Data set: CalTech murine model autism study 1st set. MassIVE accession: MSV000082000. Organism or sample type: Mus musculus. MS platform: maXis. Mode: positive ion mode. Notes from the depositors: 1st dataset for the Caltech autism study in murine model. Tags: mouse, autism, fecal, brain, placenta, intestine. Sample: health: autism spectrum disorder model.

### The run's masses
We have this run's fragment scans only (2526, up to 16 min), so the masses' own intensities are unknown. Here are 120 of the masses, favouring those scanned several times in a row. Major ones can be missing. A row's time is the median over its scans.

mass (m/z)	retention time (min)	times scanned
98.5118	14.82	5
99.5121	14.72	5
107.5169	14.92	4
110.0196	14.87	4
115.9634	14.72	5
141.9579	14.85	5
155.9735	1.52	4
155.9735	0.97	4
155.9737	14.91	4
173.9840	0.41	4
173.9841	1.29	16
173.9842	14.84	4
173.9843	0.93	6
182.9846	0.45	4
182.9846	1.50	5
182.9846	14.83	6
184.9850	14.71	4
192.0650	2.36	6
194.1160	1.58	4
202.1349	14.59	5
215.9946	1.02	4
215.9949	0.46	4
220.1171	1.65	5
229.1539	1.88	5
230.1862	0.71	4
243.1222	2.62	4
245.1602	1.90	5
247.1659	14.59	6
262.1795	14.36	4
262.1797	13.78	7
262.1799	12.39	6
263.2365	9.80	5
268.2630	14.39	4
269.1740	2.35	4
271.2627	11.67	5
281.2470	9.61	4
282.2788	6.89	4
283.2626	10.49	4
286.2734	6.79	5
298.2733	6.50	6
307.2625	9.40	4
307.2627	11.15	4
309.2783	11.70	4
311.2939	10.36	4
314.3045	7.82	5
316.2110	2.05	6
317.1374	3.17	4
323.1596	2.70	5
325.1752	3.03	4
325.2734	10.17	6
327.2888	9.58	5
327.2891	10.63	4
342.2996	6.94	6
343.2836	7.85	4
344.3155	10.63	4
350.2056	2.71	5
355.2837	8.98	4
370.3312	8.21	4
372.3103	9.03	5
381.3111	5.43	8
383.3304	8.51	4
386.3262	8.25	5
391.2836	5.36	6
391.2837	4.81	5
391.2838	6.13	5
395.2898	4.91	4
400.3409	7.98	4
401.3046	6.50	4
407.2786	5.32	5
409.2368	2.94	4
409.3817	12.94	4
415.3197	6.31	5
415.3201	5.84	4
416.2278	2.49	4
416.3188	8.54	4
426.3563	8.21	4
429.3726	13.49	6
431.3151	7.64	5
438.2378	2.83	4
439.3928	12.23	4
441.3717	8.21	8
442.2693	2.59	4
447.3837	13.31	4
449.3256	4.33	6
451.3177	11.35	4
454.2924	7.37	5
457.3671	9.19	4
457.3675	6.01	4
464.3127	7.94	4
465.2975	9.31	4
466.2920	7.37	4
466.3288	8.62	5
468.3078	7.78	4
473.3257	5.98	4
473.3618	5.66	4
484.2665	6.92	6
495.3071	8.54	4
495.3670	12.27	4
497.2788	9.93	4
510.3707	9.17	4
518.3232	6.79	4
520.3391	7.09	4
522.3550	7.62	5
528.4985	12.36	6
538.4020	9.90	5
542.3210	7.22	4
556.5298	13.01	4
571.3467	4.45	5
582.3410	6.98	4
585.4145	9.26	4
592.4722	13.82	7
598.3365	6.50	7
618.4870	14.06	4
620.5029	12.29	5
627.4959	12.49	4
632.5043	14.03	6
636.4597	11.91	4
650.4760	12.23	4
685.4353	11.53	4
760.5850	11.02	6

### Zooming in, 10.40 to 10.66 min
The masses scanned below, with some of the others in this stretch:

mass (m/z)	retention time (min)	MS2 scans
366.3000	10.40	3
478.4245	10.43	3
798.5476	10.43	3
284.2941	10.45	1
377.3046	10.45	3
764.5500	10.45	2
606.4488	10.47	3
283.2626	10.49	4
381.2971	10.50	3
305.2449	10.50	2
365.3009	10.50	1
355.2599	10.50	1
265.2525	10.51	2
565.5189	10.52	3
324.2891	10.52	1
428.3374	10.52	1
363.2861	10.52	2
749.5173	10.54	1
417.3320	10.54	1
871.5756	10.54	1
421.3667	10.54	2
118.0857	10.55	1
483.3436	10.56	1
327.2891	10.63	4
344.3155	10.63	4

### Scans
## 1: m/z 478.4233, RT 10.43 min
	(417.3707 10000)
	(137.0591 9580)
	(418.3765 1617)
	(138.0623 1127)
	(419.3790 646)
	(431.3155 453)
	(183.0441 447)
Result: Formula candidates: C30H56NO3+, score 0.66. If right, neutral C30H55NO3, [M+H]+. Under C30H56NO3+: fragment formulas: 417.3707 C28H49O2+, 137.0591 C8H9O2+. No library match.

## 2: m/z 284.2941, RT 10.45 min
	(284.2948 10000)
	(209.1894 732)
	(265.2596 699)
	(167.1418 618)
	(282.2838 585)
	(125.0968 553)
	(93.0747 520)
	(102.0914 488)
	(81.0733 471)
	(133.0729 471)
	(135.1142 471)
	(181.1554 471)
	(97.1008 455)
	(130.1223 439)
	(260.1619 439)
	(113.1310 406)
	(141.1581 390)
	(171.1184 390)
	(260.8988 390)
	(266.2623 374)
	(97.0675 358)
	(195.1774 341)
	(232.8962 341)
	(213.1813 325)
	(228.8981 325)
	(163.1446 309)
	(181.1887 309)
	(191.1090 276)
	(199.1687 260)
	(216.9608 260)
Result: Ion formula probably C18H38NO+.

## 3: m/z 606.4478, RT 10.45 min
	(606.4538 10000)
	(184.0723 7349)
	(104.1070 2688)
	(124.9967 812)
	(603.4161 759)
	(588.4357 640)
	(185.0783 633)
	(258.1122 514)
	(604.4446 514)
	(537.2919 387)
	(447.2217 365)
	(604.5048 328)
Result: LPC 24:1, C32H64NO7P, [M+H]+; lysophosphatidylcholine by its class-specific fragments. Double-bond position and branching are not determined.
Peaks: 606.4538 C32H65NO7P+ (precursor); 588.4357 C32H63NO6P+; 184.0723 C5H15NO4P+; 104.1070 C5H14NO+

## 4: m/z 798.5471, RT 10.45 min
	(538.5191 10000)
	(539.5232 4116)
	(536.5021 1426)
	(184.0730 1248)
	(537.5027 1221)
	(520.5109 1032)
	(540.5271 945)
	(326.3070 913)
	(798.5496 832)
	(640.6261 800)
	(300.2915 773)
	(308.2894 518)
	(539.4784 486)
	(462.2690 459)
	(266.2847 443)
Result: Likely the lipid PI-Cer 34:0;O3 (C40H80NO12P, [M+H]+).
Peaks: 798.5496 C40H81NO12P+ (precursor); 539.4784 C37H63O2+; 538.5191 C34H68NO3+; 537.5027 C38H65O+; 536.5021 C34H66NO3+; 462.2690 C22H40NO9+; 266.2847 C18H36N+; 184.0730 C5H15NO4P+

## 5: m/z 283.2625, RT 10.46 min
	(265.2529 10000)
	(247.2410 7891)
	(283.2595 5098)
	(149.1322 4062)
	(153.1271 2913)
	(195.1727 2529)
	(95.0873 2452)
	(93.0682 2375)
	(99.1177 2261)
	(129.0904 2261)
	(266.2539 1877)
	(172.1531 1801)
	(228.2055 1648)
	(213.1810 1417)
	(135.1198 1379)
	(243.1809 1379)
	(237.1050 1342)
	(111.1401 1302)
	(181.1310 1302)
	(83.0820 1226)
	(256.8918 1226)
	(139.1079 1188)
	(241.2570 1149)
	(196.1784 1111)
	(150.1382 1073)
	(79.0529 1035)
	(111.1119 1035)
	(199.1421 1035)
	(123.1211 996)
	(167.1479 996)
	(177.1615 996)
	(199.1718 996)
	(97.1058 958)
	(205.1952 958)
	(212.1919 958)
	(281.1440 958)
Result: Mass differences fit H2O to 265.2529, 2 H2O to 247.2410. Formula candidates: C18H35O2+, score 0.82. If right, neutral C18H34O2, [M+H]+. Under C18H35O2+: fragment formulas: 265.2529 C18H33O+, 247.2410 C18H31+, 205.1952 C15H25+, 153.1271 C10H17O+, 149.1322 C11H17+, 129.0904 C7H13O2+. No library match.

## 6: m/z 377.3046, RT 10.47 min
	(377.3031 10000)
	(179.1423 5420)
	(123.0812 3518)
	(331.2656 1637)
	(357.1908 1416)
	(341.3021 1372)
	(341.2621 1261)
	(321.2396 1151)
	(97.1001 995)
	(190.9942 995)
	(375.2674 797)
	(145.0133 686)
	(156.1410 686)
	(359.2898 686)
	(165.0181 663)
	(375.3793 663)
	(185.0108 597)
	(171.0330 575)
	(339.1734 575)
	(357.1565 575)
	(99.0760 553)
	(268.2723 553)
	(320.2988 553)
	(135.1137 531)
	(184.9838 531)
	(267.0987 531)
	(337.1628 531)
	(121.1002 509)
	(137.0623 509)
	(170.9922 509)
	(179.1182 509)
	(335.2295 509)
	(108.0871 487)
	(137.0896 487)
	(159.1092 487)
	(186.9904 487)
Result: The ion is C24H41O3+.

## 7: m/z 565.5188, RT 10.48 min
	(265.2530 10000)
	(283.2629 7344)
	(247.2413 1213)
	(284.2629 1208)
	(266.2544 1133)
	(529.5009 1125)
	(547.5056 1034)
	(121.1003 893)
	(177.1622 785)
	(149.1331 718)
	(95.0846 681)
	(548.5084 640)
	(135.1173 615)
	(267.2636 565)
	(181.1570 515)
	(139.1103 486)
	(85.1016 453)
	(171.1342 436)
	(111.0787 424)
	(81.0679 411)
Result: The ion is C36H69O4+. Likely class: Fatty Acyls.
Peaks: 547.5056 C36H67O3+; 283.2629 C18H35O2+; 265.2530 C18H33O+; 247.2413 C18H31+; 149.1331 C11H17+; 135.1173 C10H15+; 121.1003 C9H13+; 95.0846 C7H11+; 85.1016 C6H13+

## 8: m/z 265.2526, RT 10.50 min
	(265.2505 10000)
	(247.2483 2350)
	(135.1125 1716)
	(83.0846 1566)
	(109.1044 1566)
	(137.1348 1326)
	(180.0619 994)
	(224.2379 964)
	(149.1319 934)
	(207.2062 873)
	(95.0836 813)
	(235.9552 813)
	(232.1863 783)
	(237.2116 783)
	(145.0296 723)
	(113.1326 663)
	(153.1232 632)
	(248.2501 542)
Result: Ion formula probably C18H33O+.

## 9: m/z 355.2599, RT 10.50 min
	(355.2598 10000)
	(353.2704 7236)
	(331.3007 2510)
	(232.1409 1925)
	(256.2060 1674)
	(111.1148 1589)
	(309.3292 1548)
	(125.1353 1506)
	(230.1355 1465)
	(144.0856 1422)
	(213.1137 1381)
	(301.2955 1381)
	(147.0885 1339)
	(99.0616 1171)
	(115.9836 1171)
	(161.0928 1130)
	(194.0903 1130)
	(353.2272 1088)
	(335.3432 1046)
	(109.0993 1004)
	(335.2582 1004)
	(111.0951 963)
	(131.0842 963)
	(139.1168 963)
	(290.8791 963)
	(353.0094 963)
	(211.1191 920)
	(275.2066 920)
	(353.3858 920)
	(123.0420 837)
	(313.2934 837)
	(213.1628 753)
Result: The ion is C22H36NaO2+. Another ion of the same compound would help confirm this. Some main peaks are unassigned, so the spectrum may be mixed.

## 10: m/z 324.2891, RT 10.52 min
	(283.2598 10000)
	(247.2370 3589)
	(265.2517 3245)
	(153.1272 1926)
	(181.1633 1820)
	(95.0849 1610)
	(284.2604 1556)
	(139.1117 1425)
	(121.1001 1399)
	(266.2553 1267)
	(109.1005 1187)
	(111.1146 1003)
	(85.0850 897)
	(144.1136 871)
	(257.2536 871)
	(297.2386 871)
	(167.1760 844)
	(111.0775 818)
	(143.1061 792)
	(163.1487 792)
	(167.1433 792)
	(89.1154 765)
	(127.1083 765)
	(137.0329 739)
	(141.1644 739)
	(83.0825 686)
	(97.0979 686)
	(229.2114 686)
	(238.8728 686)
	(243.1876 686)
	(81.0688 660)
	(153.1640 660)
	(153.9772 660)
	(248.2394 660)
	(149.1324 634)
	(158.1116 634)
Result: Ion formula probably C20H38NO2+.

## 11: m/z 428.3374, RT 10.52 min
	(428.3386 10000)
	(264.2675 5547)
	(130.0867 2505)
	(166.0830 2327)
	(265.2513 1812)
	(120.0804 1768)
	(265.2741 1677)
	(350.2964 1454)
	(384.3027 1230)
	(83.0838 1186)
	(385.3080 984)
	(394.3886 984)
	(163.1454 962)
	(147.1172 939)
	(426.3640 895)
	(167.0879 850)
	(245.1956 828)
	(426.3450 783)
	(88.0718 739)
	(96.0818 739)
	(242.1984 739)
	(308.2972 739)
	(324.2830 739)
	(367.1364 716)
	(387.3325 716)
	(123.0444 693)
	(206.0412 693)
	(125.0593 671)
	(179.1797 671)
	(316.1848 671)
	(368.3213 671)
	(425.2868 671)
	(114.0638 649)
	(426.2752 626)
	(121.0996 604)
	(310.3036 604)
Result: Small ions: 147.1172 C11H15+, 130.0867 C6H12NO2+, 123.0444 C7H7O2+, 120.0804 C8H10N+. Possible markers: 120.0804 (phenylalanine immonium). Formula candidates: C24H46NO5+, score 0.38. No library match.

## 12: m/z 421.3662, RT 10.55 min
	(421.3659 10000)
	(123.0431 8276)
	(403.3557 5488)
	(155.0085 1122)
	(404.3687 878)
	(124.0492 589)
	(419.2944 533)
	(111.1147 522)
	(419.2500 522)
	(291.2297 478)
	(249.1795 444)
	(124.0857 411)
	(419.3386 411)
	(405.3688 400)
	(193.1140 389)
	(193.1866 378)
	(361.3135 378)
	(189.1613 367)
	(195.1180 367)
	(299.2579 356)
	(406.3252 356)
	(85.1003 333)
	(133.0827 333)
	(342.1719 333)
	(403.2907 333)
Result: The ion is C27H49O3+.
Peaks: 421.3659 C27H49O3+ (precursor); 403.3557 C27H47O2+; 299.2579 C18H35O3+; 291.2297 C19H31O2+; 123.0431 C7H7O2+; 85.1003 C6H13+

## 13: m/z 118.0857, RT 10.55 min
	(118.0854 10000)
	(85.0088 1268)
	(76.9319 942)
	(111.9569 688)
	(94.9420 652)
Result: Ion formula probably C5H12NO2+.

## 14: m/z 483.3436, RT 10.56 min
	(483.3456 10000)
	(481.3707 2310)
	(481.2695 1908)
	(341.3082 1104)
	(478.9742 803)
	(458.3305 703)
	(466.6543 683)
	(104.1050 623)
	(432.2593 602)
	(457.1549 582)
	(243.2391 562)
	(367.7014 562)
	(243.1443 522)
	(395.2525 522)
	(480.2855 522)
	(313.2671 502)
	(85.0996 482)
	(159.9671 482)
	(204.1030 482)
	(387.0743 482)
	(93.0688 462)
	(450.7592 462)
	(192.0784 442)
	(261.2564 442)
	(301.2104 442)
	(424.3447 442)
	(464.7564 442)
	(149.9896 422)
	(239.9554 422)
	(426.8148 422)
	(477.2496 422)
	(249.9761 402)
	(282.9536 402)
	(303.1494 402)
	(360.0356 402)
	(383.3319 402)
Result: Small ions: 93.0688 C7H9+. No confident formula. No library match.

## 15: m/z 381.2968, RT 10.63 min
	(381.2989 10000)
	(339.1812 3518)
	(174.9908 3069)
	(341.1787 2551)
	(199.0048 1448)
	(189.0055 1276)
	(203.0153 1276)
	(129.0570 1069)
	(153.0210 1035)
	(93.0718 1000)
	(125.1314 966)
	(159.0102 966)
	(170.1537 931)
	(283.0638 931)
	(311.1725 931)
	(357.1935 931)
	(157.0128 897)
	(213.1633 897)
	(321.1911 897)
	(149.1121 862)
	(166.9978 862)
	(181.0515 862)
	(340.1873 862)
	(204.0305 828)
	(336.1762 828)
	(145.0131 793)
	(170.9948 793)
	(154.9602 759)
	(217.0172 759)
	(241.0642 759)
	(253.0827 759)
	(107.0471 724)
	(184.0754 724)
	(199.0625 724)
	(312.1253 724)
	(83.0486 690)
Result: Small ions: 170.1537 C10H20NO+, 145.0131 C5H5O5+, 125.1314 C9H17+. No confident formula. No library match.

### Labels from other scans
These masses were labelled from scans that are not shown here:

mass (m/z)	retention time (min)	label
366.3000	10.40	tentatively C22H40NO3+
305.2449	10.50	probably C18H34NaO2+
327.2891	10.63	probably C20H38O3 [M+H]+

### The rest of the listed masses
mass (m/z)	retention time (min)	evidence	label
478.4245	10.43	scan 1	no label
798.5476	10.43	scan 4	likely PI-Cer 34:0;O3, C40H80NO12P [M+H]+
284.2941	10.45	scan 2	tentatively C18H38NO+
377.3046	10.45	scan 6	probably C24H41O3+
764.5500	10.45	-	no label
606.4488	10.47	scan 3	LPC 24:1, C32H64NO7P [M+H]+
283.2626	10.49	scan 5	no label
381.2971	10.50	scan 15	no label
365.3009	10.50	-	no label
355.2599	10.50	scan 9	probably C22H36NaO2+ (the spectrum may be mixed)
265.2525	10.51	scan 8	tentatively C18H33O+
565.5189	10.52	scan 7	C36H69O4+
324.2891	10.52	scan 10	tentatively C20H38NO2+
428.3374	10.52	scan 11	no label
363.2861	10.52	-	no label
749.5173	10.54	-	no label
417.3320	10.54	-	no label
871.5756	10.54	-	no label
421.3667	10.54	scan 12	C27H49O3+
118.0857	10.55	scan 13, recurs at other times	tentatively C5H12NO2+ (perhaps background, or a peak's tail)
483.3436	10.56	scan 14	no label
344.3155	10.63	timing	probably [M+NH4]+ of the molecule that gives 327.2891 (C20H38O3)

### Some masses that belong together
- At 10.63 min, 2 masses probably come from one molecule, C20H38O3: 327.2891 [M+H]+ and 344.3155 [M+NH4]+.